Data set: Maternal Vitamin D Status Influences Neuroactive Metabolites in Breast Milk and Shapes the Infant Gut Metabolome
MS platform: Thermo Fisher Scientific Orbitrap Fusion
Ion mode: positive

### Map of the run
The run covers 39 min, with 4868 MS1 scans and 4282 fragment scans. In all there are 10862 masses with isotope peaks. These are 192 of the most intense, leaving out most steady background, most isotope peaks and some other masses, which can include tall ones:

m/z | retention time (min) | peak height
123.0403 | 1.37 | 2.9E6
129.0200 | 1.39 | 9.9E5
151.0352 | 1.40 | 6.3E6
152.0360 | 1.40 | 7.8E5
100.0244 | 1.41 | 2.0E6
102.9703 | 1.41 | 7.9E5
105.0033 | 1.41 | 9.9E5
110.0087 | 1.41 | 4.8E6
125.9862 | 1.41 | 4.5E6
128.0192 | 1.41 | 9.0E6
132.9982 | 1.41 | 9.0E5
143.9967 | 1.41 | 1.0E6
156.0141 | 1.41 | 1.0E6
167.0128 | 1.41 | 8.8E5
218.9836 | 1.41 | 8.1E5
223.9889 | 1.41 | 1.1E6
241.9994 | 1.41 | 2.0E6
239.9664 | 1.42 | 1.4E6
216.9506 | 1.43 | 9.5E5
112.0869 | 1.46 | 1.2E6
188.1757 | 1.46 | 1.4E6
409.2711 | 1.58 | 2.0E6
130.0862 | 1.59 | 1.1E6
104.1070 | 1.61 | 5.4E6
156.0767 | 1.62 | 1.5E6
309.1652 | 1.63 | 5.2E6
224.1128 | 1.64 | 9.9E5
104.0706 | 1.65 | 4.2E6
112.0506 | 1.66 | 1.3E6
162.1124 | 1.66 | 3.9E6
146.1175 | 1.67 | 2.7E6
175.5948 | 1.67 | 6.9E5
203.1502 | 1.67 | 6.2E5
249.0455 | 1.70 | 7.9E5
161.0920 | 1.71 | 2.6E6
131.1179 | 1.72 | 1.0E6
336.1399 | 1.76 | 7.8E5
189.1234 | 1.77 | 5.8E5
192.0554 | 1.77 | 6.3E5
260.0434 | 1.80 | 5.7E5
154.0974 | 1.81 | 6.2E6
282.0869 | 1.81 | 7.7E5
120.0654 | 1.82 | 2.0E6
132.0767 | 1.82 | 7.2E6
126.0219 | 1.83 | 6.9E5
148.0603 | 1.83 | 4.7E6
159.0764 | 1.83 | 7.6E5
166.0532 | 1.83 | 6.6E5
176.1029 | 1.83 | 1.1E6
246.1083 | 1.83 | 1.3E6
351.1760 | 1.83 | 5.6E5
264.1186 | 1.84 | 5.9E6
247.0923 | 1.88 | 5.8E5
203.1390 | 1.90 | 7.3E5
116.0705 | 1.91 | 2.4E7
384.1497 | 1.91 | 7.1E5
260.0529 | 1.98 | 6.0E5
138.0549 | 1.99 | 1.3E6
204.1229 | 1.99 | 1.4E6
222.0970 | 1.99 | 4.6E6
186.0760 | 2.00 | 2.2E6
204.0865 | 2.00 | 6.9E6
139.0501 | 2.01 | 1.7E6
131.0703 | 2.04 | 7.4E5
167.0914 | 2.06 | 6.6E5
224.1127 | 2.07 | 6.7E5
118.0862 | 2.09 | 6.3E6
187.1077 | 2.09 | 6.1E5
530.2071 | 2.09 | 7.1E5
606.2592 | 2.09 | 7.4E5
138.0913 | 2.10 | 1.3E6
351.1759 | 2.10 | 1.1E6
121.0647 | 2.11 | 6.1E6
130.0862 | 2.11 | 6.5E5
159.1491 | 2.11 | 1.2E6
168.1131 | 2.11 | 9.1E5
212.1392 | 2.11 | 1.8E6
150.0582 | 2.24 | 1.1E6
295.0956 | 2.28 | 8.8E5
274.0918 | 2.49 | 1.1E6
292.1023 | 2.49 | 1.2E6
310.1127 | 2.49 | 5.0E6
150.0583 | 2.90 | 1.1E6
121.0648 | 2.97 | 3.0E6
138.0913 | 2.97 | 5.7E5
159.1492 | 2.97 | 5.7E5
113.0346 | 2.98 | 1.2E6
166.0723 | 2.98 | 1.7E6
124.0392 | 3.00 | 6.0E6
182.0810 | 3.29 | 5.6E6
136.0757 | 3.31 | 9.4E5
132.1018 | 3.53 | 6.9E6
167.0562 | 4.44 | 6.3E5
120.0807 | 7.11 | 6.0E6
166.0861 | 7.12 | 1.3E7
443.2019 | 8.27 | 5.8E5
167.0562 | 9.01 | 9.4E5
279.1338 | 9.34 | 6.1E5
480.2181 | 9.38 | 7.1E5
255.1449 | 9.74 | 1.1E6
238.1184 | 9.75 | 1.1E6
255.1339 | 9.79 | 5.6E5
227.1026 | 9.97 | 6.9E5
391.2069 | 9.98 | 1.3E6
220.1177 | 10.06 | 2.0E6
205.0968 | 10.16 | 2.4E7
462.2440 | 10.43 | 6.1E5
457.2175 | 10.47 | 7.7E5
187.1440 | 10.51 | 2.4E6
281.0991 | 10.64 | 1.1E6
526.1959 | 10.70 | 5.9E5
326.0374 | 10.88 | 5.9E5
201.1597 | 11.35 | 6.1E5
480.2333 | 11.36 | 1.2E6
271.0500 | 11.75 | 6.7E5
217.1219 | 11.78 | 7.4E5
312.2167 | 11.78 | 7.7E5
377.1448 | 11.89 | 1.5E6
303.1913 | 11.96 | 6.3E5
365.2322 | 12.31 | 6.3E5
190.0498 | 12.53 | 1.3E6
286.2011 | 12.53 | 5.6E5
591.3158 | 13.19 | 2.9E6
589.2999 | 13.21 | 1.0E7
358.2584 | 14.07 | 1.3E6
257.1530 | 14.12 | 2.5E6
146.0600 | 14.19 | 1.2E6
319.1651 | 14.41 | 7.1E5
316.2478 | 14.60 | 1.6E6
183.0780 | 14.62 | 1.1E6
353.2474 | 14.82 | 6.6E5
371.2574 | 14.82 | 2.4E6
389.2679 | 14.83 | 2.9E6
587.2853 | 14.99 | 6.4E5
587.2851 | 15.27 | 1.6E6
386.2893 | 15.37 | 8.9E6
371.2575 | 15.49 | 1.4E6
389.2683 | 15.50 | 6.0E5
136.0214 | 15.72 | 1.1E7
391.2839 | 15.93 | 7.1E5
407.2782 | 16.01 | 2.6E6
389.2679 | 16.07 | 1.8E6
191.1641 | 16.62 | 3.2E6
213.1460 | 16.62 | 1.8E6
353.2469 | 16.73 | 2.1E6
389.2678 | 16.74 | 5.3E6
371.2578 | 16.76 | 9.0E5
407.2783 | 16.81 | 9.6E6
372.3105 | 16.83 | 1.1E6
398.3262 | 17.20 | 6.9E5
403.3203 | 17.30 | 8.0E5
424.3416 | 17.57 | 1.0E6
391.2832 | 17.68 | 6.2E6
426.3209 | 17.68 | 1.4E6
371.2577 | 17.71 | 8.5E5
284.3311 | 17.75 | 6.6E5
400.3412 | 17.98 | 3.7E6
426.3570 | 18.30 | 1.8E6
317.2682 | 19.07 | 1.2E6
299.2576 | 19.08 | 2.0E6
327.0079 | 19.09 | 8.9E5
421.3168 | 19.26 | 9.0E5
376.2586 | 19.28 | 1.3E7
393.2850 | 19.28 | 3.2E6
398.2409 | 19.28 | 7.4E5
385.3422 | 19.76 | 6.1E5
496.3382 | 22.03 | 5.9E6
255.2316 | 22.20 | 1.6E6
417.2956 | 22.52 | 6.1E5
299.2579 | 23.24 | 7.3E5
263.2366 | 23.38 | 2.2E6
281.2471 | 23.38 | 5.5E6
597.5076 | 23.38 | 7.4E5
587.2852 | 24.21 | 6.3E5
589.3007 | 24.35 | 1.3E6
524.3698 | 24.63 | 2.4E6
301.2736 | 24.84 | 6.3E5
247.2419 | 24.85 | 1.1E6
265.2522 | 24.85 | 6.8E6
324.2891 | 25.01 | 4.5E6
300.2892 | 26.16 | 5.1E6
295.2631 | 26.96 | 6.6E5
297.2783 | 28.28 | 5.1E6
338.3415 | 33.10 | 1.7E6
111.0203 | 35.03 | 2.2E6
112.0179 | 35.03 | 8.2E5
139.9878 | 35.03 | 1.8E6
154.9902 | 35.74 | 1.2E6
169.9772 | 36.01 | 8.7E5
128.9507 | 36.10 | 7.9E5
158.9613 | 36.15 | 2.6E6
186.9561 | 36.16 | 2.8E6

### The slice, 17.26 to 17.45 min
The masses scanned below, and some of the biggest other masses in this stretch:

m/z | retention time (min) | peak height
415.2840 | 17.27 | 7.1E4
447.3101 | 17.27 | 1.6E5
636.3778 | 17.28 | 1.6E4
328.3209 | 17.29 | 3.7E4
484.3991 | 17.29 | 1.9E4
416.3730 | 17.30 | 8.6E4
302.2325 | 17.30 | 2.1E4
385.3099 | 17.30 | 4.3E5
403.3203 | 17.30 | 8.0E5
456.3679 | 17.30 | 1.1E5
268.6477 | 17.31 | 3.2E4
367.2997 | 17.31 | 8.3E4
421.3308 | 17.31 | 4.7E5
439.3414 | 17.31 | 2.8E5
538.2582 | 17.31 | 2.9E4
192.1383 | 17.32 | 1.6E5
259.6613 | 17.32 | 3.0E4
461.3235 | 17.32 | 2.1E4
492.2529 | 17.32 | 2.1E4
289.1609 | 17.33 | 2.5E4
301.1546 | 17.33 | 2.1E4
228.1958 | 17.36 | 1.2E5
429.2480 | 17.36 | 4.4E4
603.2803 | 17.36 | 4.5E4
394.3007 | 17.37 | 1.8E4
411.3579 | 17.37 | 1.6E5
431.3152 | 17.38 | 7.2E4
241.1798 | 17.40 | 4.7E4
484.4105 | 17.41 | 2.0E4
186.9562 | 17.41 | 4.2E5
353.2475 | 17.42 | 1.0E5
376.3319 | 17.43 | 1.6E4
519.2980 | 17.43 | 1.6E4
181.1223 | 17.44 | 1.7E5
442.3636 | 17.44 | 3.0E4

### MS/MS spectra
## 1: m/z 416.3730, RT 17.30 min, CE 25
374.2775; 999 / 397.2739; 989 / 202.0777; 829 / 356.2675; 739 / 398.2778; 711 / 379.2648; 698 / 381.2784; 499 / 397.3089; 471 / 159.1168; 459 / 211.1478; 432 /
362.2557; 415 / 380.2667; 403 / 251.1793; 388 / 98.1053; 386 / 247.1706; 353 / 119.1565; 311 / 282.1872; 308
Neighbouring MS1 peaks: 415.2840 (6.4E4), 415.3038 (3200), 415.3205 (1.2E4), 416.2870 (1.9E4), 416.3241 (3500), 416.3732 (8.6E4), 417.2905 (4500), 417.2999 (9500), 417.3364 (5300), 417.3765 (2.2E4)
Tentative composition C24H50NO4+. A better scan would help confirm this. Some main peaks are unassigned, so the spectrum may be mixed.

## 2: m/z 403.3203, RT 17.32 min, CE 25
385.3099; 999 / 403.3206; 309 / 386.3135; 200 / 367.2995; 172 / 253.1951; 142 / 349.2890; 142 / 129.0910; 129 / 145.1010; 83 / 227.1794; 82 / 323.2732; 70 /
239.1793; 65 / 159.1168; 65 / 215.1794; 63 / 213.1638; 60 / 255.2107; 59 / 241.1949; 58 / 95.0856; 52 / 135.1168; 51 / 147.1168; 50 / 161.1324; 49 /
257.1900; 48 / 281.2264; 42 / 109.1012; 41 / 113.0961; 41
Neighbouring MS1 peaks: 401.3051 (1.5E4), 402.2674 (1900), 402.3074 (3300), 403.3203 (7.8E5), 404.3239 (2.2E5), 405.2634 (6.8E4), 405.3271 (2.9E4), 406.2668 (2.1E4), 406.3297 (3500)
Composition C26H43O3+; not identified further.
Peak formulas, by exact mass:
403.3206 C26H43O3+ precursor
385.3099 C26H41O2+
367.2995 C26H39O+
349.2890 C26H37+
323.2732 C24H35+
257.1900 C18H25O+
255.2107 C19H27+
241.1949 C18H25+
227.1794 C17H23+
215.1794 C16H23+
213.1638 C16H21+
161.1324 C12H17+
159.1168 C12H15+
147.1168 C11H15+
145.1010 C11H13+
135.1168 C10H15+
129.0910 C7H13O2+
113.0961 C7H13O+
109.1012 C8H13+
95.0856 C7H11+

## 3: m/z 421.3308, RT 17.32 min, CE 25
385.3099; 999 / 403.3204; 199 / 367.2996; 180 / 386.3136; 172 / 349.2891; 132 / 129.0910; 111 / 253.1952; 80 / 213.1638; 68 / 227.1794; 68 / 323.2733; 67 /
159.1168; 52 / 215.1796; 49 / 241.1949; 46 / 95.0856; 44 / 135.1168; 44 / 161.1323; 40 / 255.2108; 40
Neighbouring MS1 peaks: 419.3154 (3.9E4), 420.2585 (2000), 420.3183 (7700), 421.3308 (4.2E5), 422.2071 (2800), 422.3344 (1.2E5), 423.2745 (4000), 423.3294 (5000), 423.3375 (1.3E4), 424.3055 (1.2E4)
Composition C26H45O4+; not identified further. Likely class: Steroids and steroid derivatives.
Peak formulas, by exact mass:
403.3204 C26H43O3+
385.3099 C26H41O2+
367.2996 C26H39O+
349.2891 C26H37+
323.2733 C24H35+
227.1794 C17H23+
215.1796 C16H23+
213.1638 C16H21+
161.1323 C12H17+
159.1168 C12H15+
135.1168 C10H15+
129.0910 C7H13O2+
95.0856 C7H11+

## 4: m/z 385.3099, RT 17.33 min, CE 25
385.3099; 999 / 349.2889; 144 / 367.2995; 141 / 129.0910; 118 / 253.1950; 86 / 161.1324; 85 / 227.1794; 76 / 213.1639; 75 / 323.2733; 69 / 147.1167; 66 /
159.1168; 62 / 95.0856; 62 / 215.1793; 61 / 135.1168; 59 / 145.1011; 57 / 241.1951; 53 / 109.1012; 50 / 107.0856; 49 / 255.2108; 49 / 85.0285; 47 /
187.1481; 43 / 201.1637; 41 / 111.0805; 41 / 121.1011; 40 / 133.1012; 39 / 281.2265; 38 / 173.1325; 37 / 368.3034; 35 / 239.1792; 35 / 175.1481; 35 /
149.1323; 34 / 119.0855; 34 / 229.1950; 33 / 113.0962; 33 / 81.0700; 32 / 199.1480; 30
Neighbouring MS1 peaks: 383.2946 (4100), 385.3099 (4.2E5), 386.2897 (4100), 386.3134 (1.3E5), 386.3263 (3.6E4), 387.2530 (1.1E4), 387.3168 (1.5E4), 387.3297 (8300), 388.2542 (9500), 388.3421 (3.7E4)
Elutes with scan 2, and together they fit one molecule, C26H42O3, as [M+H]+ there and [M+H-H2O]+ here. So this ion is probably C26H41O2+.
Peak formulas, by exact mass:
385.3099 C26H41O2+ precursor
367.2995 C26H39O+
349.2889 C26H37+
323.2733 C24H35+
281.2265 C21H29+
255.2108 C19H27+
253.1950 C19H25+
241.1951 C18H25+
239.1792 C18H23+
229.1950 C17H25+
227.1794 C17H23+
215.1793 C16H23+
213.1639 C16H21+
201.1637 C15H21+
199.1480 C15H19+
187.1481 C14H19+
175.1481 C13H19+
173.1325 C13H17+
161.1324 C12H17+
159.1168 C12H15+
149.1323 C11H17+
147.1167 C11H15+
145.1011 C11H13+
135.1168 C10H15+
133.1012 C10H13+
129.0910 C7H13O2+
121.1011 C9H13+
119.0855 C9H11+
113.0962 C7H13O+
111.0805 C7H11O+
109.1012 C8H13+
107.0856 C8H11+
95.0856 C7H11+
85.0285 C4H5O2+
81.0700 C6H9+

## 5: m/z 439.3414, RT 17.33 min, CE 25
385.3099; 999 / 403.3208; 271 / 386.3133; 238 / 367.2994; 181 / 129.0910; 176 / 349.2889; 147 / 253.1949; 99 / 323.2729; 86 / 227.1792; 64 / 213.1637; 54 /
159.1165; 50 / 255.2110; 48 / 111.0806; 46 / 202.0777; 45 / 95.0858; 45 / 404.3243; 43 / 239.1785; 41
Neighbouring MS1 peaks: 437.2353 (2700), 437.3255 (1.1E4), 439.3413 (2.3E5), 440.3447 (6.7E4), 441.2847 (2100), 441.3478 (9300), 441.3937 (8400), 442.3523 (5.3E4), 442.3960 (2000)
Likely formula C26H46O5 ([M+H]+, ion C26H47O5+).
Possible structures for C26H46O5 [M+H]+ (probability):
CC(O)C(O)CCC(C)C1CCC2C3C(O)CC4CC(O)CCC4(C)C3CC(O)C12C (0.17)
CC(CCC(O)CCO)C1CCC2C3C(O)CC4CC(O)CCC4(C)C3CC(O)C12C (0.04)
something else (0.79)
Peak formulas, by exact mass:
403.3208 C26H43O3+
385.3099 C26H41O2+
367.2994 C26H39O+
349.2889 C26H37+
323.2729 C24H35+
239.1785 C18H23+
227.1792 C17H23+
213.1637 C16H21+
159.1165 C12H15+
129.0910 C7H13O2+
111.0806 C7H11O+
95.0858 C7H11+

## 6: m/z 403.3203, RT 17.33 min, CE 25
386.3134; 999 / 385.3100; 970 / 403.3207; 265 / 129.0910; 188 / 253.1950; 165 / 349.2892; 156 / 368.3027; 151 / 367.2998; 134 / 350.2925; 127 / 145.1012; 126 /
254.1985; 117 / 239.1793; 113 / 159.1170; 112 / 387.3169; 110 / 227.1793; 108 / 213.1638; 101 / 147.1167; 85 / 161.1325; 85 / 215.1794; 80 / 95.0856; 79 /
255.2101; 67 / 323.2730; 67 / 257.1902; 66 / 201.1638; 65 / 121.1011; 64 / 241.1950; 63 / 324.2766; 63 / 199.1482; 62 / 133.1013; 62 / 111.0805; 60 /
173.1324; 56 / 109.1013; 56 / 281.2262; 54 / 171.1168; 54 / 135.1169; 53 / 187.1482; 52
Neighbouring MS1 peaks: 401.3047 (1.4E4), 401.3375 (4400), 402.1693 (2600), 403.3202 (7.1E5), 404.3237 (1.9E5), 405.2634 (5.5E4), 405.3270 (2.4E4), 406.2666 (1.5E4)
Comes out with scan 5, and the two masses fit one molecule, C26H46O5, as [M+H]+ there and [M+H-2H2O]+ here. That would make the ion C26H43O3+.
Peak formulas, by exact mass:
403.3207 C26H43O3+ precursor
385.3100 C26H41O2+
367.2998 C26H39O+
349.2892 C26H37+
323.2730 C24H35+
257.1902 C18H25O+
255.2101 C19H27+
241.1950 C18H25+
227.1793 C17H23+
215.1794 C16H23+
213.1638 C16H21+
201.1638 C15H21+
199.1482 C15H19+
187.1482 C14H19+
173.1324 C13H17+
171.1168 C13H15+
161.1325 C12H17+
159.1170 C12H15+
147.1167 C11H15+
145.1012 C11H13+
135.1169 C10H15+
133.1013 C10H13+
129.0910 C7H13O2+
121.1011 C9H13+
111.0805 C7H11O+
109.1013 C8H13+
95.0856 C7H11+

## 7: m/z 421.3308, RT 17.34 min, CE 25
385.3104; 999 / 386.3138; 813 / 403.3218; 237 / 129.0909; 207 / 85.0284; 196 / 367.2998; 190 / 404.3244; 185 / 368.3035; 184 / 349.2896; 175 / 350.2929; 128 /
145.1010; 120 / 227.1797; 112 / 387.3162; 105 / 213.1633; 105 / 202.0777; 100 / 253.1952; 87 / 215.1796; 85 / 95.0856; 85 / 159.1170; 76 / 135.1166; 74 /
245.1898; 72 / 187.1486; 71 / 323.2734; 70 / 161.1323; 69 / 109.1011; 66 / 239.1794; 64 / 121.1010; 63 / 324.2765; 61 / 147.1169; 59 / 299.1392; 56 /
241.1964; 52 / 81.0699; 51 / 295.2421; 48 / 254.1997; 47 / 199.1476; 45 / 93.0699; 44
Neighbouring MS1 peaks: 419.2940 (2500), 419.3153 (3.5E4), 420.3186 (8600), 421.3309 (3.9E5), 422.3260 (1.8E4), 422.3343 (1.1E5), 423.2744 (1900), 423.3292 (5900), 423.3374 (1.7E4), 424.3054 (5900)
Elutes with scan 5, and together they fit one molecule, C26H46O5, as [M+H]+ there and [M+H-H2O]+ here. The ion is then C26H45O4+.
Peak formulas, by exact mass:
403.3218 C26H43O3+
385.3104 C26H41O2+
367.2998 C26H39O+
349.2896 C26H37+
323.2734 C24H35+
245.1898 C17H25O+
227.1797 C17H23+
215.1796 C16H23+
213.1633 C16H21+
199.1476 C15H19+
187.1486 C14H19+
161.1323 C12H17+
159.1170 C12H15+
147.1169 C11H15+
145.1010 C11H13+
135.1166 C10H15+
129.0909 C7H13O2+
121.1010 C9H13+
109.1011 C8H13+
95.0856 C7H11+
93.0699 C7H9+
85.0284 C4H5O2+
81.0699 C6H9+

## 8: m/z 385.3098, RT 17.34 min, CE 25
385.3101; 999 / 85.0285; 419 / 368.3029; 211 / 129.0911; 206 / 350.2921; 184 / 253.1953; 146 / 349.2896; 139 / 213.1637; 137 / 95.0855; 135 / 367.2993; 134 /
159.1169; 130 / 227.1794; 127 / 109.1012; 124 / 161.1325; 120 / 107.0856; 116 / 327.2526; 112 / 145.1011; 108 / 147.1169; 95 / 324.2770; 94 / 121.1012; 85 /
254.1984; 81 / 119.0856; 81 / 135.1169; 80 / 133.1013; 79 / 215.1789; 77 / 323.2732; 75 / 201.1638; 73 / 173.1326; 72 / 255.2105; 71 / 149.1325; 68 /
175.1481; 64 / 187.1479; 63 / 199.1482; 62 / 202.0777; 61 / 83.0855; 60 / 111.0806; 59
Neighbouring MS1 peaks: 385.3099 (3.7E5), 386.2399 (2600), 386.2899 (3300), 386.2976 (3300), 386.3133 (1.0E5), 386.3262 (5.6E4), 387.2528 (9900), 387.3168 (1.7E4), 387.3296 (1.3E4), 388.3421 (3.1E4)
Appears at about the same time as scan 5, whose fragments include this mass, so it may be a piece formed before the scan. Without that clue: Composition C26H41O2+; not identified further.
Peak formulas, by exact mass:
385.3101 C26H41O2+ precursor
367.2993 C26H39O+
349.2896 C26H37+
323.2732 C24H35+
255.2105 C19H27+
253.1953 C19H25+
227.1794 C17H23+
215.1789 C16H23+
213.1637 C16H21+
201.1638 C15H21+
199.1482 C15H19+
187.1479 C14H19+
175.1481 C13H19+
173.1326 C13H17+
161.1325 C12H17+
159.1169 C12H15+
149.1325 C11H17+
147.1169 C11H15+
145.1011 C11H13+
135.1169 C10H15+
133.1013 C10H13+
129.0911 C7H13O2+
121.1012 C9H13+
119.0856 C9H11+
111.0806 C7H11O+
109.1012 C8H13+
107.0856 C8H11+
95.0855 C7H11+
85.0285 C4H5O2+
83.0855 C6H11+

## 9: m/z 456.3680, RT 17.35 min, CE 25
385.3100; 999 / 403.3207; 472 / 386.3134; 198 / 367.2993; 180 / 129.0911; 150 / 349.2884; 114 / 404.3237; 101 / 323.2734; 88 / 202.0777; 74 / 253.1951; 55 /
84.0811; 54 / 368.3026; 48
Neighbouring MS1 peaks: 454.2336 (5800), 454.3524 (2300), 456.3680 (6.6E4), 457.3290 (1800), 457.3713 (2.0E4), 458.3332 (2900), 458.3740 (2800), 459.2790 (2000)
Appears at about the same time as scan 5, and the two masses fit one molecule, C26H46O5, as [M+H]+ there and [M+NH4]+ here. The ion is then C26H50NO5+.
Possible structures for C26H46O5 [M+NH4]+ (probability):
CC(O)C(O)CCC(C)C1CCC2C3C(O)CC4CC(O)CCC4(C)C3CC(O)C12C (0.25)
CC(CCC(O)CCO)C1CCC2C3C(O)CC4CC(O)CCC4(C)C3CC(O)C12C (0.22)
CC(CC(O)CCCO)C1CCC2C3C(O)CC4CC(O)CCC4(C)C3CC(O)C12C (0.03)
something else (0.50)
Peak formulas, by exact mass:
403.3207 C26H43O3+
385.3100 C26H41O2+
367.2993 C26H39O+
323.2734 C24H35+
129.0911 C7H13O2+

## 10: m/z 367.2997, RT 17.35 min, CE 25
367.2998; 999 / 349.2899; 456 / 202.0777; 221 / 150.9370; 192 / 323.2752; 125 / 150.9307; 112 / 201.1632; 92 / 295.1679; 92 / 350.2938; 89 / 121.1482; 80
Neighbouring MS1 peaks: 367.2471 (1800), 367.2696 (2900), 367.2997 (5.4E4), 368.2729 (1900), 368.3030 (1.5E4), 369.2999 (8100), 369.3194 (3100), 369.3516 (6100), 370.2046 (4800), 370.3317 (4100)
Elutes with scan 5, which has this ion among its fragments, so it may be a piece formed before the scan. Without that clue: Composition C26H39O+; not identified further. Another ion of the same compound would help confirm this.

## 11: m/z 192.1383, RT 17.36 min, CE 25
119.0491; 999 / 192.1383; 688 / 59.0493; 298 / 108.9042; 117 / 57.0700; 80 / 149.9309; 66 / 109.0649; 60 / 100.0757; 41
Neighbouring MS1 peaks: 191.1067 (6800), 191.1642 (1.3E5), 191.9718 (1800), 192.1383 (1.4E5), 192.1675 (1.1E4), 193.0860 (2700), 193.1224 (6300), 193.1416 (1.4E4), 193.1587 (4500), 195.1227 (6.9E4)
Composition C12H18NO+; not identified further. Likely class: Benzene and substituted derivatives.
Peak formulas, by exact mass:
192.1383 C12H18NO+ precursor
119.0491 C8H7O+
109.0649 C7H9O+
100.0757 C5H10NO+
59.0493 C3H7O+
57.0700 C4H9+

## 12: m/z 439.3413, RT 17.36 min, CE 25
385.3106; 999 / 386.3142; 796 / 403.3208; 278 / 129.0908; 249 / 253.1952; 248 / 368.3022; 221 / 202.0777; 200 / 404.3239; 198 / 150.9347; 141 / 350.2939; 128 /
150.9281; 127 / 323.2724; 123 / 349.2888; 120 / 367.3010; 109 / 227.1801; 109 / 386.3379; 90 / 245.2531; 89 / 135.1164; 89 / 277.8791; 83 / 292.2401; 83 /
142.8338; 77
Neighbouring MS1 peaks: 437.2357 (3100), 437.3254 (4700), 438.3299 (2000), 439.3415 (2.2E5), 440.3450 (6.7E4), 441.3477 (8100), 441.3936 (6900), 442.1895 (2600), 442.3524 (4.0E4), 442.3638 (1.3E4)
Likely formula C26H46O5 ([M+H]+, ion C26H47O5+).

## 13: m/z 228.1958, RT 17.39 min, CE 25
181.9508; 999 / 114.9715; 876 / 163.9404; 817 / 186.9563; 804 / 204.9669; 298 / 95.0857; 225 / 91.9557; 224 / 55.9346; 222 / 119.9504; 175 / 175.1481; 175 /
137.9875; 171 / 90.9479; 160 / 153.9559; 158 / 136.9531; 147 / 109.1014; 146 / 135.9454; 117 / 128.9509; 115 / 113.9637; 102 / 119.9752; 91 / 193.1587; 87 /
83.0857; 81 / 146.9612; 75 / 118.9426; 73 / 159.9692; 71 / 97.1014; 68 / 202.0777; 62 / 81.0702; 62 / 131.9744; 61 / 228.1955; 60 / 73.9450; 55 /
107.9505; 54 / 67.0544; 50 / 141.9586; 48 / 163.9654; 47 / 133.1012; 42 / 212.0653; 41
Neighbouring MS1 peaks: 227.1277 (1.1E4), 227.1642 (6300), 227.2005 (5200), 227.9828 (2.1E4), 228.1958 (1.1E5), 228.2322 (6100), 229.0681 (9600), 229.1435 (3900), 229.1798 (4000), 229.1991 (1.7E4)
Likely inorganic or metal-containing ion.

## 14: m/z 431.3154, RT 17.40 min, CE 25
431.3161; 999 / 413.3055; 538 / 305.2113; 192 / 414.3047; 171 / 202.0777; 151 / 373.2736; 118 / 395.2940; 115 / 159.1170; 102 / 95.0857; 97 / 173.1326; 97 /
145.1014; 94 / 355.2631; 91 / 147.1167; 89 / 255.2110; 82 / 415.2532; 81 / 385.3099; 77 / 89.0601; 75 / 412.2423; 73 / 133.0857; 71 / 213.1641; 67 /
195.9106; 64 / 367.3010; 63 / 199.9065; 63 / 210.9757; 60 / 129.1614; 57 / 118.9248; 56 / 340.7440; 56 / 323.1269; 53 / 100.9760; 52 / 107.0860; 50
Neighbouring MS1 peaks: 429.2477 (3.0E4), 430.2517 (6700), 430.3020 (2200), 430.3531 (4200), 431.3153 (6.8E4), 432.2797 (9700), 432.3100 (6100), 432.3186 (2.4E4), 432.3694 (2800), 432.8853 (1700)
Composition C27H43O4+; not identified further.
Possible structures for C27H42O4 [M+H]+ (probability):
CC1=C(CCC(C)CO)OC2CC3C4CCC5CC(O)CCC5(C)C4CC(=O)C3(C)C12 (0.06)
3beta-hydroxycholest-5-en-7-one-26-oate, CC(CCCC(C)C1CCC2C3C(=O)C=C4CC(O)CCC4(C)C3CCC12C)C(=O)O (0.05)
something else (0.89)
Peak formulas, by exact mass:
431.3161 C27H43O4+ precursor
413.3055 C27H41O3+
395.2940 C27H39O2+
385.3099 C26H41O2+
373.2736 C24H37O3+
355.2631 C24H35O2+
305.2113 C19H29O3+
255.2110 C19H27+
213.1641 C16H21+
173.1326 C13H17+
159.1170 C12H15+
147.1167 C11H15+
145.1014 C11H13+
107.0860 C8H11+
95.0857 C7H11+

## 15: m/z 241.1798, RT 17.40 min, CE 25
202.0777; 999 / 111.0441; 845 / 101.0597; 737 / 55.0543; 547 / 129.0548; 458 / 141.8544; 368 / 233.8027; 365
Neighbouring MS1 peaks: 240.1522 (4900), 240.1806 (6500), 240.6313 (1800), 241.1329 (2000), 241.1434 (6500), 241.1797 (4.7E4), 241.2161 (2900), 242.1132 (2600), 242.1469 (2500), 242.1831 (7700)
Composition C14H25O3+; not identified further.
Peak formulas, by exact mass:
129.0548 C6H9O3+
111.0441 C6H7O2+
101.0597 C5H9O2+
55.0543 C4H7+

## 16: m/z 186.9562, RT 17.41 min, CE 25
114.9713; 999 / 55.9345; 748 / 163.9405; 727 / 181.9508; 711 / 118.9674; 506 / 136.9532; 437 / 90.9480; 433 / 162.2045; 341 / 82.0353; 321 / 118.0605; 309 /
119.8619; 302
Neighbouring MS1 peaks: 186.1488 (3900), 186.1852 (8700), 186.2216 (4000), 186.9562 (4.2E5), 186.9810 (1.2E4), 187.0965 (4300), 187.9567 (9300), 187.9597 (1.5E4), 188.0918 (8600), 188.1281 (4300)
Likely inorganic or metal-containing ion.

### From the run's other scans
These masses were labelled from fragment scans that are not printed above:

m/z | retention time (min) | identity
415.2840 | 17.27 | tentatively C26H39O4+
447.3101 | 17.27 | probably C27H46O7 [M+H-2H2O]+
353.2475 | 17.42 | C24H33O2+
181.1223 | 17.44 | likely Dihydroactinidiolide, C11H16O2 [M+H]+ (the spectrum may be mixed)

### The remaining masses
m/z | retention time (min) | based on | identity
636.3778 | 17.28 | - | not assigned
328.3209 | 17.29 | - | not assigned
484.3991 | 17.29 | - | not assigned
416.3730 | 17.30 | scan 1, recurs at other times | tentatively C24H50NO4+ (the spectrum may be mixed) (perhaps background, or a peak's tail)
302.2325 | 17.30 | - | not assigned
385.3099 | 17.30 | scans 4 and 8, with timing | C26H41O2+, probably an in-source fragment of the molecule that gives 439.3414 (C26H46O5)
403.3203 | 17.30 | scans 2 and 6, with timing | probably [M+H-2H2O]+ of the molecule that gives 439.3414 (C26H46O5)
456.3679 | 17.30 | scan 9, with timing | probably [M+NH4]+ of the molecule that gives 439.3414 (C26H46O5)
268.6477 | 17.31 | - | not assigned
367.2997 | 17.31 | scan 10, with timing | C26H39O+, probably an in-source fragment of the molecule that gives 439.3414 (C26H46O5)
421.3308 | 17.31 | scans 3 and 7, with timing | probably [M+H-H2O]+ of the molecule that gives 439.3414 (C26H46O5)
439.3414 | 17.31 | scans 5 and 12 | probably C26H46O5 [M+H]+
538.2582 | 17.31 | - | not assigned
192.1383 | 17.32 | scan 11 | C12H18NO+
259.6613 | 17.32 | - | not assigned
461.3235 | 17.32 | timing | probably [M+Na]+ of the molecule that gives 439.3414 (C26H46O5)
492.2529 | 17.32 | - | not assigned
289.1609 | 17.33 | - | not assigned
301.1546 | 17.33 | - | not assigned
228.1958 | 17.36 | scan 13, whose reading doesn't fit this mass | not assigned
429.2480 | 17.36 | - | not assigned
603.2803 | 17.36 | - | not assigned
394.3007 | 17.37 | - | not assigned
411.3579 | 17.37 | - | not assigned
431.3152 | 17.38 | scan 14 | C27H43O4+
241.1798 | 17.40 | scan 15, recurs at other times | C14H25O3+ (perhaps background, or a peak's tail)
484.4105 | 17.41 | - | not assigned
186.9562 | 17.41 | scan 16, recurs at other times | probably an inorganic or metal-containing ion (perhaps background, or a peak's tail)
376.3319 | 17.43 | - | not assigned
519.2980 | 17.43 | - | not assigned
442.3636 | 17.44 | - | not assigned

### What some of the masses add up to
- At 17.31 min, 7 masses probably come from one molecule, C26H46O5: 439.3414 [M+H]+, 461.3235 [M+Na]+, 456.3679 [M+NH4]+, 421.3308 [M+H-H2O]+, 403.3203 [M+H-2H2O]+, 367.2997 fragment and 385.3099 fragment.